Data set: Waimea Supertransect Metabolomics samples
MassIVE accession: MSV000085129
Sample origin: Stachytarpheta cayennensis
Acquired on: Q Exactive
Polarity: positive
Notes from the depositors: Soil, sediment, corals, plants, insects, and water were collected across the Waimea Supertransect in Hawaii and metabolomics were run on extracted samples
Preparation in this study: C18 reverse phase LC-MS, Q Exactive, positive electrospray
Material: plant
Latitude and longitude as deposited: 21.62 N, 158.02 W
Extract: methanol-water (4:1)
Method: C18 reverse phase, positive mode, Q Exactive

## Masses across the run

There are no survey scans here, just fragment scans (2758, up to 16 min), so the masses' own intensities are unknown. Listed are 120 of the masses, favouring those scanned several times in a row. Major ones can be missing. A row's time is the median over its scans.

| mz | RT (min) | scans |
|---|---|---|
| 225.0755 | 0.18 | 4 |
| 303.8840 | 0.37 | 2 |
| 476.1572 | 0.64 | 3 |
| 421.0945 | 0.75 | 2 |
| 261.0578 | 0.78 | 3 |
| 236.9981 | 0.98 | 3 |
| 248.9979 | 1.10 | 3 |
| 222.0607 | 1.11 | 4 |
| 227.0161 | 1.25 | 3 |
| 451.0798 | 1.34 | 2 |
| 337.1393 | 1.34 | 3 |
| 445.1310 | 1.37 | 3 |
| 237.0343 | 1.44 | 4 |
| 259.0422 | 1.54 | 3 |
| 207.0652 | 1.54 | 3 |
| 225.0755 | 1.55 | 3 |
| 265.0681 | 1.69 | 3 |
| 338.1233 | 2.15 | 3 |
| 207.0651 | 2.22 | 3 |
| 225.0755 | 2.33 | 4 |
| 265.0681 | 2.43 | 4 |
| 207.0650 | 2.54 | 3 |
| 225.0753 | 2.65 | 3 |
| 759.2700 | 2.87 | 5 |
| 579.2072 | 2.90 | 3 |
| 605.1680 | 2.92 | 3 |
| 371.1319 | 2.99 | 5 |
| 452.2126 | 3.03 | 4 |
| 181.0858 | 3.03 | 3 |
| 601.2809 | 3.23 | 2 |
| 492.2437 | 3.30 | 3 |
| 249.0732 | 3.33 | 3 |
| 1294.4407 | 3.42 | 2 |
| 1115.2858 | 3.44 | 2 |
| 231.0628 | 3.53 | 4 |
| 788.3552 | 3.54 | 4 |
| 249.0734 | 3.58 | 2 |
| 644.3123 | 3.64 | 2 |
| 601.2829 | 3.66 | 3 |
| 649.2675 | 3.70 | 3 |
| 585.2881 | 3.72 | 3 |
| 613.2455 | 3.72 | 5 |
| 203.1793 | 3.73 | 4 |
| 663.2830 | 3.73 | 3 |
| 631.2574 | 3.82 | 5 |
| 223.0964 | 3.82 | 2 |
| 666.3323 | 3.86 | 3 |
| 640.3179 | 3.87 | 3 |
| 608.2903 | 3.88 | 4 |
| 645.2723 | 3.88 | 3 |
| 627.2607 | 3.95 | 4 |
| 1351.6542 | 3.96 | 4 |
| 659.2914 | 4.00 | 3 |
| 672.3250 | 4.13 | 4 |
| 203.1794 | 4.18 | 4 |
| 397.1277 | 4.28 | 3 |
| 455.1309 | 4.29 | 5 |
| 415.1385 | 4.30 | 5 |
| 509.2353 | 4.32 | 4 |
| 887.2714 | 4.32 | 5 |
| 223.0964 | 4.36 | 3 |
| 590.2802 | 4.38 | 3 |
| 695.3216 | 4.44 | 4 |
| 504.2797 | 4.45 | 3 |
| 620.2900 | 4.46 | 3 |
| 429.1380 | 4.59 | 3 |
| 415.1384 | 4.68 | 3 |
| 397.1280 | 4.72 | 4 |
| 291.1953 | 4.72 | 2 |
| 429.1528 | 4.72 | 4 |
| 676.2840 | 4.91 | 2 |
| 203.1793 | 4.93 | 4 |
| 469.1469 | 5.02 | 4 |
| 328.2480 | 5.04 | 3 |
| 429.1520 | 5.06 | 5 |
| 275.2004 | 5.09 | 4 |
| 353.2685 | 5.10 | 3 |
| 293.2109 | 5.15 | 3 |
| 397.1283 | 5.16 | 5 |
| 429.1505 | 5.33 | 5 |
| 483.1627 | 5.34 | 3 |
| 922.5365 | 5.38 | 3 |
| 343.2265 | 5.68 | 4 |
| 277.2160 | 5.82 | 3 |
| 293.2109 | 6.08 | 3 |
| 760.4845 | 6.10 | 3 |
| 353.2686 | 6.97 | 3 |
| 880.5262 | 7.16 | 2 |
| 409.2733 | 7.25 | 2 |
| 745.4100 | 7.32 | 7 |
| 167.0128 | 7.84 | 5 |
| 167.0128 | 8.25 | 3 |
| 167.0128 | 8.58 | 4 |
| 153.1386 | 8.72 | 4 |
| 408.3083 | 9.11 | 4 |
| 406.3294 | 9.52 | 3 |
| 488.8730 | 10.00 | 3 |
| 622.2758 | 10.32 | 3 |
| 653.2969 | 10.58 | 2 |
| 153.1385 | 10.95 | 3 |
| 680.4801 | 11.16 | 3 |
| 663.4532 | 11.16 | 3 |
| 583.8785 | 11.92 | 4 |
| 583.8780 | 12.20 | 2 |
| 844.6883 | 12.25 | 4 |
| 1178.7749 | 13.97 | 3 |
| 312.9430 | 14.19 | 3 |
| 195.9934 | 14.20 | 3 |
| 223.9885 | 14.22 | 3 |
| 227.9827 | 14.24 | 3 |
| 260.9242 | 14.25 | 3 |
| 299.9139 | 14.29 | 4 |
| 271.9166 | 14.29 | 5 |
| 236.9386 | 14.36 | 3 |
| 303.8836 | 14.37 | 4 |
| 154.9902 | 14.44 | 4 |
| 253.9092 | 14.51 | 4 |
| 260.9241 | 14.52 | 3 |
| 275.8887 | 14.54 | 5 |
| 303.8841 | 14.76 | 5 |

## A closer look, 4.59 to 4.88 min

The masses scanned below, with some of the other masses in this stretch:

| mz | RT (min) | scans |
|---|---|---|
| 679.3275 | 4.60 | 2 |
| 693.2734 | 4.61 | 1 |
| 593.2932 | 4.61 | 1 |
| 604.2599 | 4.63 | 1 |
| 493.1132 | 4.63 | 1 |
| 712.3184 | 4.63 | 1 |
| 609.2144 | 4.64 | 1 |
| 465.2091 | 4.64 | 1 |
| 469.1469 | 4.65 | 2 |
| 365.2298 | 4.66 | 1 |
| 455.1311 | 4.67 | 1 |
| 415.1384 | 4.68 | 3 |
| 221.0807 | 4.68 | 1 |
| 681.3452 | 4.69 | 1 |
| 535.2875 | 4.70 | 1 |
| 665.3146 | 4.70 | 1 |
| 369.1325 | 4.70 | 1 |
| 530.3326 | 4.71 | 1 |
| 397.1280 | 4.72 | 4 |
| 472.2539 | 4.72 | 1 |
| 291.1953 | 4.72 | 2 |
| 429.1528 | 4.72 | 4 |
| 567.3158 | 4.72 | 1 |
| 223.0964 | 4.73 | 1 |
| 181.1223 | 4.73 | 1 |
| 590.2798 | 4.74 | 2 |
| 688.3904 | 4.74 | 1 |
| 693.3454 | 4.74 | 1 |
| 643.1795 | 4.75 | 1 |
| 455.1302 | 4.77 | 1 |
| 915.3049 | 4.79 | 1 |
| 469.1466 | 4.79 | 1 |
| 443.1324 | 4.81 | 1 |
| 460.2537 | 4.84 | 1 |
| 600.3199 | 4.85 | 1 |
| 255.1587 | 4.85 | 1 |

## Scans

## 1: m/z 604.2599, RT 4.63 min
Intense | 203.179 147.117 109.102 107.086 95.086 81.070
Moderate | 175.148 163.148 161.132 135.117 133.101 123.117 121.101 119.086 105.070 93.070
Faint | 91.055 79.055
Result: C27H42NO14+; most likely C27H38O14 as [M+NH4]+. No structure assigned.
Peak formulas, by exact mass: 79.055 C6H7+ | 81.070 C6H9+ | 91.055 C7H7+ | 93.070 C7H9+ | 95.086 C7H11+ | 105.070 C8H9+ | 107.086 C8H11+ | 109.102 C8H13+ | 119.086 C9H11+ | 121.101 C9H13+ | 123.117 C9H15+ | 133.101 C10H13+ | 135.117 C10H15+ | 147.117 C11H15+ | 161.132 C12H17+ | 163.148 C12H19+ | 175.148 C13H19+ | 203.179 C15H23+

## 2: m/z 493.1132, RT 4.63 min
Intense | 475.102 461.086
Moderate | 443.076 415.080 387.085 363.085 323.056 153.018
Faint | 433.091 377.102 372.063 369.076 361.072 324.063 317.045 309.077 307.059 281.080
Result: C26H21O10+; most likely C26H20O10 as [M+H]+. No structure assigned.
Peak formulas, by exact mass: 153.018 C7H5O4+ | 281.080 C17H13O4+ | 323.056 C18H11O6+ (loss of C8H10O4) | 377.102 C22H17O6+ (loss of C4H4O4) | 443.076 C25H15O8+ | 461.086 C25H17O9+ (loss of CH4O) | 475.102 C26H19O9+ (loss of H2O)

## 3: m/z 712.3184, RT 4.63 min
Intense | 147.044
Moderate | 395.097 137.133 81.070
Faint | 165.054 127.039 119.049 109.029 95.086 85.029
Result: C34H50NO15+; most likely C34H46O15 as [M+NH4]+. No structure assigned.
Peak formulas, by exact mass: 81.070 C6H9+ | 85.029 C4H5O2+ | 95.086 C7H11+ | 109.029 C6H5O2+ | 127.039 C6H7O3+ | 137.133 C10H17+ | 147.044 C9H7O2+ | 165.054 C9H9O3+ | 395.097 C18H19O10+

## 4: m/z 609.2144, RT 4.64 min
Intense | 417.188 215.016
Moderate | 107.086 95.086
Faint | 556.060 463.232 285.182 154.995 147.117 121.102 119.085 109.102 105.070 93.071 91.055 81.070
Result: Appears at about the same time as scan 1, and together they fit one molecule, C27H38O14, as [M+NH4]+ there and [M+Na]+ here. So this ion is probably C27H38NaO14+.
Peak formulas, by exact mass: 81.070 C6H9+ | 93.071 C7H9+ | 95.086 C7H11+ | 105.070 C8H9+ | 107.086 C8H11+ | 109.102 C8H13+ | 119.085 C9H11+ | 147.117 C11H15+ | 154.995 C4H4NaO5+ | 215.016 C6H8NaO7+ | 417.188 C21H30NaO7+ (loss of C6H8O7)

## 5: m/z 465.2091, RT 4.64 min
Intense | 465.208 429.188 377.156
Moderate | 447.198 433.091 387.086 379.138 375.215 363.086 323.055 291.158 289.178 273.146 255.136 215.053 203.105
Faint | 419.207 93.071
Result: C22H34NaO9+; most likely C22H34O9 as [M+Na]+. No structure assigned.
Peak formulas, by exact mass: 93.071 C7H9+ | 203.105 C11H16NaO2+ | 215.053 C7H12NaO6+ | 255.136 C15H20NaO2+ | 273.146 C15H22NaO3+ (loss of C7H12O6) | 289.178 C16H26NaO3+ (loss of C6H8O6) | 291.158 C15H24NaO4+ (loss of C7H10O5) | 375.215 C20H32NaO5+ (loss of C2H2O4) | 447.198 C22H32NaO8+ (loss of H2O) | 465.208 C22H34NaO9+ precursor

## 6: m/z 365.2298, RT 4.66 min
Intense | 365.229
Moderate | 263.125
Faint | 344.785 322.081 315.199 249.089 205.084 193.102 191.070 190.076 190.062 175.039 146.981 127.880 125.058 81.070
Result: Best ion formula, uncertain: C19H34NaO5+. Another ion of the same compound would help confirm this.

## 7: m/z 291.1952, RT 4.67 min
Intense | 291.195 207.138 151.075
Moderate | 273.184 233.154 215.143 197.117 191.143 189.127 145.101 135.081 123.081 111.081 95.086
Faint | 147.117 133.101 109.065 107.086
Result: Ion formula C18H27O3+; adduct and structure open.
Peak formulas, by exact mass: 95.086 C7H11+ (loss of C11H16O3) | 107.086 C8H11+ (loss of C10H16O3) | 109.065 C7H9O+ (loss of C11H18O2) | 111.081 C7H11O+ (loss of C11H16O2) | 123.081 C8H11O+ (loss of C10H16O2) | 133.101 C10H13+ (loss of C8H14O3) | 135.081 C9H11O+ (loss of C9H16O2) | 145.101 C11H13+ (loss of C7H14O3) | 147.117 C11H15+ (loss of C7H12O3) | 151.075 C9H11O2+ (loss of C9H16O) | 189.127 C13H17O+ (loss of C5H10O2) | 191.143 C13H19O+ (loss of C5H8O2) | 197.117 C11H17O3+ (loss of C7H10) | 207.138 C13H19O2+ (loss of C5H8O) | 215.143 C15H19O+ (loss of C3H8O2) | 233.154 C15H21O2+ (loss of C3H6O) | 273.184 C18H25O2+ (loss of H2O) | 291.195 C18H27O3+ precursor

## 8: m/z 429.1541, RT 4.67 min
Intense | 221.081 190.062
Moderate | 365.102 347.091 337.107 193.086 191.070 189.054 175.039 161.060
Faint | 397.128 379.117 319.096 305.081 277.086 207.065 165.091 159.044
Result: C23H25O8+; most likely C23H24O8 as [M+H]+. No structure assigned.
Candidates for C23H24O8 [M+H]+, with the chance of each: 0.18 COC(=O)C=Cc1ccc(OCOc2ccc(C=CC(=O)OC)cc2OC)c(OC)c1 | 0.07 COC(=O)C=Cc1cc(OC)c2c(c1)C(C(=O)OC)C(c1ccc(OC)c(OC)c1)O2 | 0.75 something else
Peak formulas, by exact mass: 159.044 C10H7O2+ | 161.060 C10H9O2+ | 165.091 C10H13O2+ | 175.039 C10H7O3+ | 189.054 C11H9O3+ | 190.062 C11H10O3+• | 191.070 C11H11O3+ | 193.086 C11H13O3+ | 207.065 C11H11O4+ | 221.081 C12H13O4+ | 277.086 C18H13O3+ (loss of C5H12O5) | 319.096 C20H15O4+ | 337.107 C20H17O5+ (loss of C3H8O3) | 347.091 C21H15O5+ | 365.102 C21H17O6+ | 379.117 C22H19O6+ | 397.128 C22H21O7+ (loss of CH4O)

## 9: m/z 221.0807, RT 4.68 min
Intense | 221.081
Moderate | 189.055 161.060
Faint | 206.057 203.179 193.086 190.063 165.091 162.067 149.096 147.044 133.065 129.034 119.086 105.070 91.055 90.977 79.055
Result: Ion formula C12H13O4+; adduct and structure open.
Peak formulas, by exact mass: 79.055 C6H7+ (loss of C6H6O4) | 91.055 C7H7+ (loss of C5H6O4) | 105.070 C8H9+ (loss of C4H4O4) | 119.086 C9H11+ (loss of C3H2O4) | 129.034 C9H5O+ (loss of C3H8O3) | 133.065 C9H9O+ (loss of C3H4O3) | 147.044 C9H7O2+ (loss of C3H6O2) | 149.096 C10H13O+ (loss of C2O3) | 161.060 C10H9O2+ (loss of C2H4O2) | 162.067 C10H10O2+• | 165.091 C10H13O2+ (loss of C2O2) | 189.055 C11H9O3+ (loss of CH4O) | 193.086 C11H13O3+ (loss of CO) | 206.057 C11H10O4+• | 221.081 C12H13O4+ precursor

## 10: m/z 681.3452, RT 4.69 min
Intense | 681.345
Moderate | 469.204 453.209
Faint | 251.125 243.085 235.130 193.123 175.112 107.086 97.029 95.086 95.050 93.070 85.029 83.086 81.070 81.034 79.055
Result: C33H54NaO13+; most likely C33H54O13 as [M+Na]+. No structure assigned.
Peak formulas, by exact mass: 79.055 C6H7+ | 81.034 C5H5O+ | 81.070 C6H9+ | 83.086 C6H11+ | 85.029 C4H5O2+ | 93.070 C7H9+ | 95.050 C6H7O+ | 95.086 C7H11+ | 97.029 C5H5O2+ | 107.086 C8H11+ | 175.112 C12H15O+ | 193.123 C12H17O2+ | 235.130 C12H20NaO3+ | 243.085 C9H16NaO6+ | 251.125 C12H20NaO4+ | 453.209 C21H34NaO9+ | 469.204 C21H34NaO10+ | 681.345 C33H54NaO13+ precursor

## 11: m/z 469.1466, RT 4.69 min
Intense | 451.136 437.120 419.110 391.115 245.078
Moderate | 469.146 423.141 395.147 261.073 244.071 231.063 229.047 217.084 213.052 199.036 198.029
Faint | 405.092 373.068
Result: Best ion formula, uncertain: C23H26NaO9+. Another ion of the same compound would help confirm this.
Peak formulas, by exact mass: 198.029 C10H7NaO3+• | 199.036 C10H8NaO3+ | 213.052 C11H10NaO3+ | 217.084 C11H14NaO3+ | 229.047 C11H10NaO4+ | 231.063 C11H12NaO4+ | 244.071 C12H13NaO4+• | 245.078 C12H14NaO4+ | 261.073 C12H14NaO5+ | 391.115 C21H20NaO6+ (loss of C2H6O3) | 395.147 C21H24NaO6+ (loss of C2H2O3) | 423.141 C22H24NaO7+ (loss of CH2O2) | 437.120 C22H22NaO8+ (loss of CH4O) | 451.136 C23H24NaO8+ (loss of H2O) | 469.146 C23H26NaO9+ precursor

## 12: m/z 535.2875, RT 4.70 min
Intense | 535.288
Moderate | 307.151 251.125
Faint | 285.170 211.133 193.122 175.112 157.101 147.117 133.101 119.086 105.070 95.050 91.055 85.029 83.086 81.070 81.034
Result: C27H44NaO9+; most likely C27H44O9 as [M+Na]+. No structure assigned.
Peak formulas, by exact mass: 81.034 C5H5O+ | 83.086 C6H11+ | 91.055 C7H7+ | 157.101 C12H13+ | 193.122 C12H17O2+ | 251.125 C12H20NaO4+ | 285.170 C15H25O5+ | 307.151 C15H24NaO5+ | 535.288 C27H44NaO9+ precursor

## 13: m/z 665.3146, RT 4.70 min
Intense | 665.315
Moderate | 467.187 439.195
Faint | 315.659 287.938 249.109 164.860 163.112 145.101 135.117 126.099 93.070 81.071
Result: By mass alone: 163.112 C11H15O+, 135.117 C10H15+, 93.070 C7H9+.

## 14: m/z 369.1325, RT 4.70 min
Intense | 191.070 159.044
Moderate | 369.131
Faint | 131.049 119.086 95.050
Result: C21H21O6+; most likely C21H20O6 as [M+H]+. No structure assigned.
Peak formulas, by exact mass: 95.050 C6H7O+ | 119.086 C9H11+ | 159.044 C10H7O2+ | 191.070 C11H11O3+ (loss of C10H10O3) | 369.131 C21H21O6+ precursor

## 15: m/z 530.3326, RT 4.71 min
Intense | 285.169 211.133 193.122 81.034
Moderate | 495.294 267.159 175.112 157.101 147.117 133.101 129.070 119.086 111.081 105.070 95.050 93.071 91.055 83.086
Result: Appears at about the same time as scan 12, and the two masses fit one molecule, C27H44O9, as [M+Na]+ there and [M+NH4]+ here. That would make the ion C27H48NO9+.
Peak formulas, by exact mass: 81.034 C5H5O+ | 83.086 C6H11+ | 91.055 C7H7+ | 93.071 C7H9+ | 95.050 C6H7O+ | 105.070 C8H9+ | 111.081 C7H11O+ | 119.086 C9H11+ | 129.070 C10H9+ | 133.101 C10H13+ | 147.117 C11H15+ | 157.101 C12H13+ | 175.112 C12H15O+ | 193.122 C12H17O2+ | 211.133 C12H19O3+ | 267.159 C15H23O4+ | 285.169 C15H25O5+

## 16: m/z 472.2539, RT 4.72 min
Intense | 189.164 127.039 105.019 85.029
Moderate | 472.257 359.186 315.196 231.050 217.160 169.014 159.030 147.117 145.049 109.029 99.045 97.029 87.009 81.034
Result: C23H38NO9+; most likely C23H34O9 as [M+NH4]+. No structure assigned.
Peak formulas, by exact mass: 81.034 C5H5O+ | 85.029 C4H5O2+ | 87.009 C3H3O3+ | 97.029 C5H5O2+ | 99.045 C5H7O2+ | 105.019 C3H5O4+ | 109.029 C6H5O2+ | 127.039 C6H7O3+ | 145.049 C6H9O4+ | 147.117 C11H15+ | 159.030 C6H7O5+ | 169.014 C7H5O5+ | 189.164 C14H21+ | 217.160 C15H21O+ | 231.050 C9H11O7+ | 315.196 C20H27O3+ | 359.186 C21H27O5+ | 472.257 C23H38NO9+ precursor

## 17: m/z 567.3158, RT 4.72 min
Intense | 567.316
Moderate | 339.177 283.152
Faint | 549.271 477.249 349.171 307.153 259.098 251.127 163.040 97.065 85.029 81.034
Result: C28H48NaO10+; most likely C28H48O10 as [M+Na]+. No structure assigned. A better scan would help confirm this.
Peak formulas, by exact mass: 85.029 C4H5O2+ | 97.065 C6H9O+ | 163.040 C9H7O3+ | 283.152 C13H24NaO5+ | 307.153 C15H24NaO5+ | 339.177 C16H28NaO6+ | 567.316 C28H48NaO10+ precursor

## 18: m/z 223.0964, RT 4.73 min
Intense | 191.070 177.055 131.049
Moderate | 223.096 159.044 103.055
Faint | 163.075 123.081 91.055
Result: C12H15O4+; most likely C12H14O4 as [M+H]+. No structure assigned.
Candidates for C12H14O4 [M+H]+, with the chance of each: 0.06 dimethyl 2-benzylpropanedioate, COC(=O)C(Cc1ccccc1)C(=O)OC | 0.04 dimethyl 3,3a,6,6a-tetrahydropentalene-1,4-dicarboxylate, COC(=O)C1=CCC2C(C(=O)OC)=CCC12 | 0.90 something else
Peak formulas, by exact mass: 103.055 C8H7+ (loss of C4H8O4) | 123.081 C8H11O+ (loss of C4H4O3) | 131.049 C9H7O+ (loss of C3H8O3) | 159.044 C10H7O2+ | 163.075 C10H11O2+ (loss of C2H4O2) | 177.055 C10H9O3+ (loss of C2H6O) | 191.070 C11H11O3+ (loss of CH4O) | 223.096 C12H15O4+ precursor

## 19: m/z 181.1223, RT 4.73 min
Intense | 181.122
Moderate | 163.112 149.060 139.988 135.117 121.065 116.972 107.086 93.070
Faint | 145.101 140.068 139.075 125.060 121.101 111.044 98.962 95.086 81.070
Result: Likely Dihydroactinidiolide, CC1(C)CCCC2(C)OC(=O)C=C12 (C11H16O2, [M+H]+).
Candidates for C11H16O2 [M+H]+, with the chance of each: 0.88 Dihydroactinidiolide, CC1(C)CCCC2(C)OC(=O)C=C12 | 0.12 something else
Peak formulas, by exact mass: 81.070 C6H9+ (loss of C5H8O2) | 93.070 C7H9+ (loss of C4H8O2) | 95.086 C7H11+ (loss of C4H6O2) | 107.086 C8H11+ (loss of C3H6O2) | 111.044 C6H7O2+ (loss of C5H10) | 121.065 C8H9O+ (loss of C3H8O) | 121.101 C9H13+ (loss of C2H4O2) | 125.060 C7H9O2+ (loss of C4H8) | 135.117 C10H15+ (loss of CH2O2) | 139.075 C8H11O2+ (loss of C3H6) | 145.101 C11H13+ (loss of 2 H2O) | 163.112 C11H15O+ (loss of H2O) | 181.122 C11H17O2+ precursor

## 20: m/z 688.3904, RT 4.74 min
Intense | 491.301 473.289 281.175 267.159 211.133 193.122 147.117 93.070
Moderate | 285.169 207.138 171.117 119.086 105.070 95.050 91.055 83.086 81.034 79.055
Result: C34H58NO13+; most likely C34H54O13 as [M+NH4]+. No structure assigned.
Peak formulas, by exact mass: 79.055 C6H7+ | 81.034 C5H5O+ | 83.086 C6H11+ | 91.055 C7H7+ | 93.070 C7H9+ | 95.050 C6H7O+ | 105.070 C8H9+ | 119.086 C9H11+ | 147.117 C11H15+ | 171.117 C13H15+ | 193.122 C12H17O2+ | 207.138 C13H19O2+ | 211.133 C12H19O3+ | 267.159 C15H23O4+ | 281.175 C16H25O4+ | 285.169 C15H25O5+ | 491.301 C28H43O7+ (loss of C6H15NO6)

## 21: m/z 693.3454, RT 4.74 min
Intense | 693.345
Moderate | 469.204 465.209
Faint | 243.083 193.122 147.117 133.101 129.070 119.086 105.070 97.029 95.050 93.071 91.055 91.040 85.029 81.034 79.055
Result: Comes out with scan 20, and the two masses fit one molecule, C34H54O13, as [M+NH4]+ there and [M+Na]+ here. The ion is then C34H54NaO13+.
Peak formulas, by exact mass: 79.055 C6H7+ | 81.034 C5H5O+ | 85.029 C4H5O2+ | 91.040 C3H7O3+ | 91.055 C7H7+ | 93.071 C7H9+ | 95.050 C6H7O+ | 97.029 C5H5O2+ | 105.070 C8H9+ | 119.086 C9H11+ | 129.070 C10H9+ | 133.101 C10H13+ | 147.117 C11H15+ | 193.122 C12H17O2+ | 465.209 C22H34NaO9+ | 469.204 C21H34NaO10+ | 693.345 C34H54NaO13+ precursor

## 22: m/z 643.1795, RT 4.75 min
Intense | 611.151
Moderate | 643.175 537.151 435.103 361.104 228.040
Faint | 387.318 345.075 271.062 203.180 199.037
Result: Best ion formula, uncertain: C33H32NaO12+. A better scan would help confirm this.

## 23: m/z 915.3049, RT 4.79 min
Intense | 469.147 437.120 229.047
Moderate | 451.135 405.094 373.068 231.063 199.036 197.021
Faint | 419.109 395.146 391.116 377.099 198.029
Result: Best ion formula, uncertain: C46H52NaO18+.
Peak formulas, by exact mass: 197.021 C10H6NaO3+ | 199.036 C10H8NaO3+ | 229.047 C11H10NaO4+ | 231.063 C11H12NaO4+ | 373.068 C20H14NaO6+ | 377.099 C20H18NaO6+ | 405.094 C21H18NaO7+ | 437.120 C22H22NaO8+ | 451.135 C32H19O3+ | 469.147 C23H26NaO9+

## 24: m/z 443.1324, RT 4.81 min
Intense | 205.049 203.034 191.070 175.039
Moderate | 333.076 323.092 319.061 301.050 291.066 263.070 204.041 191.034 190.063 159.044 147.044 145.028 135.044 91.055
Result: Losses from the precursor: C6H12O6 to 263.070. By mass alone: 91.055 C7H7+. Often a marker: 91.055 (benzyl or tropylium); isomers are possible.

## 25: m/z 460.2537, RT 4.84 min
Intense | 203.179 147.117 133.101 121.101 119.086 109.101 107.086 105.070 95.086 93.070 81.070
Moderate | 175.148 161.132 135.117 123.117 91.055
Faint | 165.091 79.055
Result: Best ion formula, uncertain: C22H38NO9+.
Peak formulas, by exact mass: 79.055 C6H7+ | 81.070 C6H9+ | 91.055 C7H7+ | 93.070 C7H9+ | 95.086 C7H11+ | 105.070 C8H9+ | 107.086 C8H11+ | 109.101 C8H13+ | 119.086 C9H11+ | 121.101 C9H13+ | 123.117 C9H15+ | 133.101 C10H13+ | 135.117 C10H15+ | 147.117 C11H15+ | 161.132 C12H17+ | 165.091 C10H13O2+ | 175.148 C13H19+ | 203.179 C15H23+

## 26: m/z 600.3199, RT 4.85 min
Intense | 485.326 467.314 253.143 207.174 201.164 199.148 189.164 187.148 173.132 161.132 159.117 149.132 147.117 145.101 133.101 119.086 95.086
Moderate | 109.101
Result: C30H50NO9S+; most likely C30H46O9S as [M+NH4]+. No structure assigned.
Peak formulas, by exact mass: 95.086 C7H11+ | 109.101 C8H13+ | 119.086 C9H11+ | 133.101 C10H13+ | 145.101 C11H13+ | 147.117 C11H15+ | 149.132 C11H17+ | 159.117 C12H15+ | 161.132 C12H17+ | 173.132 C13H17+ | 187.148 C14H19+ | 189.164 C14H21+ | 199.148 C15H19+ | 201.164 C15H21+ | 207.174 C14H23O+ | 253.143 C14H21O4+

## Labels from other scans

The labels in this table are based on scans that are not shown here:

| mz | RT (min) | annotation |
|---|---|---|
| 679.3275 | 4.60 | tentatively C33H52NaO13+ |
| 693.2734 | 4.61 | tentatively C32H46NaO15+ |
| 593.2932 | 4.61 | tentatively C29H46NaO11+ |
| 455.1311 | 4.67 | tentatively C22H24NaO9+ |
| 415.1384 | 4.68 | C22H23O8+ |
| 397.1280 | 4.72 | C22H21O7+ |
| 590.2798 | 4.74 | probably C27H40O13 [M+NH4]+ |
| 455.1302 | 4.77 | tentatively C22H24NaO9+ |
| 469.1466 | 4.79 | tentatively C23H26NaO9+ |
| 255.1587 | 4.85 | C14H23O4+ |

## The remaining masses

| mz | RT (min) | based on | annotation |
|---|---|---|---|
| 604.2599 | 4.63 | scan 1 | probably C27H38O14 [M+NH4]+ |
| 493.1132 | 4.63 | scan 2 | probably C26H20O10 [M+H]+ |
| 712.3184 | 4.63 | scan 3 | probably C34H46O15 [M+NH4]+ |
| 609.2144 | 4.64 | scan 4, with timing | probably [M+Na]+ of the molecule that gives 604.2599 (C27H38O14) |
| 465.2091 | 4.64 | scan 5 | probably C22H34O9 [M+Na]+ |
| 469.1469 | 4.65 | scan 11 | tentatively C23H26NaO9+ |
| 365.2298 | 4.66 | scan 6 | tentatively C19H34NaO5+ |
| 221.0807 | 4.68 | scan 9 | C12H13O4+ |
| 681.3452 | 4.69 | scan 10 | probably C33H54O13 [M+Na]+ |
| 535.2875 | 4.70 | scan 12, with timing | probably [M+Na]+ of the molecule that gives 530.3326 (C27H44O9) |
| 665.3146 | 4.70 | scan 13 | unknown |
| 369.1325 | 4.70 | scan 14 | probably C21H20O6 [M+H]+ |
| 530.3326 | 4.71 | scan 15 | probably C27H44O9 [M+NH4]+ |
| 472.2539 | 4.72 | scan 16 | probably C23H34O9 [M+NH4]+ |
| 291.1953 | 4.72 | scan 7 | C18H27O3+ |
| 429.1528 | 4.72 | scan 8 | probably C23H24O8 [M+H]+ |
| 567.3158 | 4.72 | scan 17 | probably C28H48O10 [M+Na]+ |
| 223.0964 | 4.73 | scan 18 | probably C12H14O4 [M+H]+ |
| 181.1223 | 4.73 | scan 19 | likely Dihydroactinidiolide, C11H16O2 [M+H]+ |
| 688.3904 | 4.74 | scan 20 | probably C34H54O13 [M+NH4]+ |
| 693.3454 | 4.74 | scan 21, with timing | probably [M+Na]+ of the molecule that gives 688.3904 (C34H54O13) |
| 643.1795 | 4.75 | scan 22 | tentatively C33H32NaO12+ |
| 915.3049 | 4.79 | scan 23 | tentatively C46H52NaO18+ |
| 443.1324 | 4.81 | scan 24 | unknown |
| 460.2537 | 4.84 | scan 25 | tentatively C22H38NO9+ |
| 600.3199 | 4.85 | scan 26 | probably C30H46O9S [M+NH4]+ |

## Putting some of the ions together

- At 4.63 min, 2 masses probably come from one molecule, C27H38O14: 604.2599 [M+NH4]+ and 609.2144 [M+Na]+.
- At 4.71 min, 2 masses probably come from one molecule, C27H44O9: 530.3326 [M+NH4]+ and 535.2875 [M+Na]+.
- At 4.74 min, 2 masses probably come from one molecule, C34H54O13: 688.3904 [M+NH4]+ and 693.3454 [M+Na]+.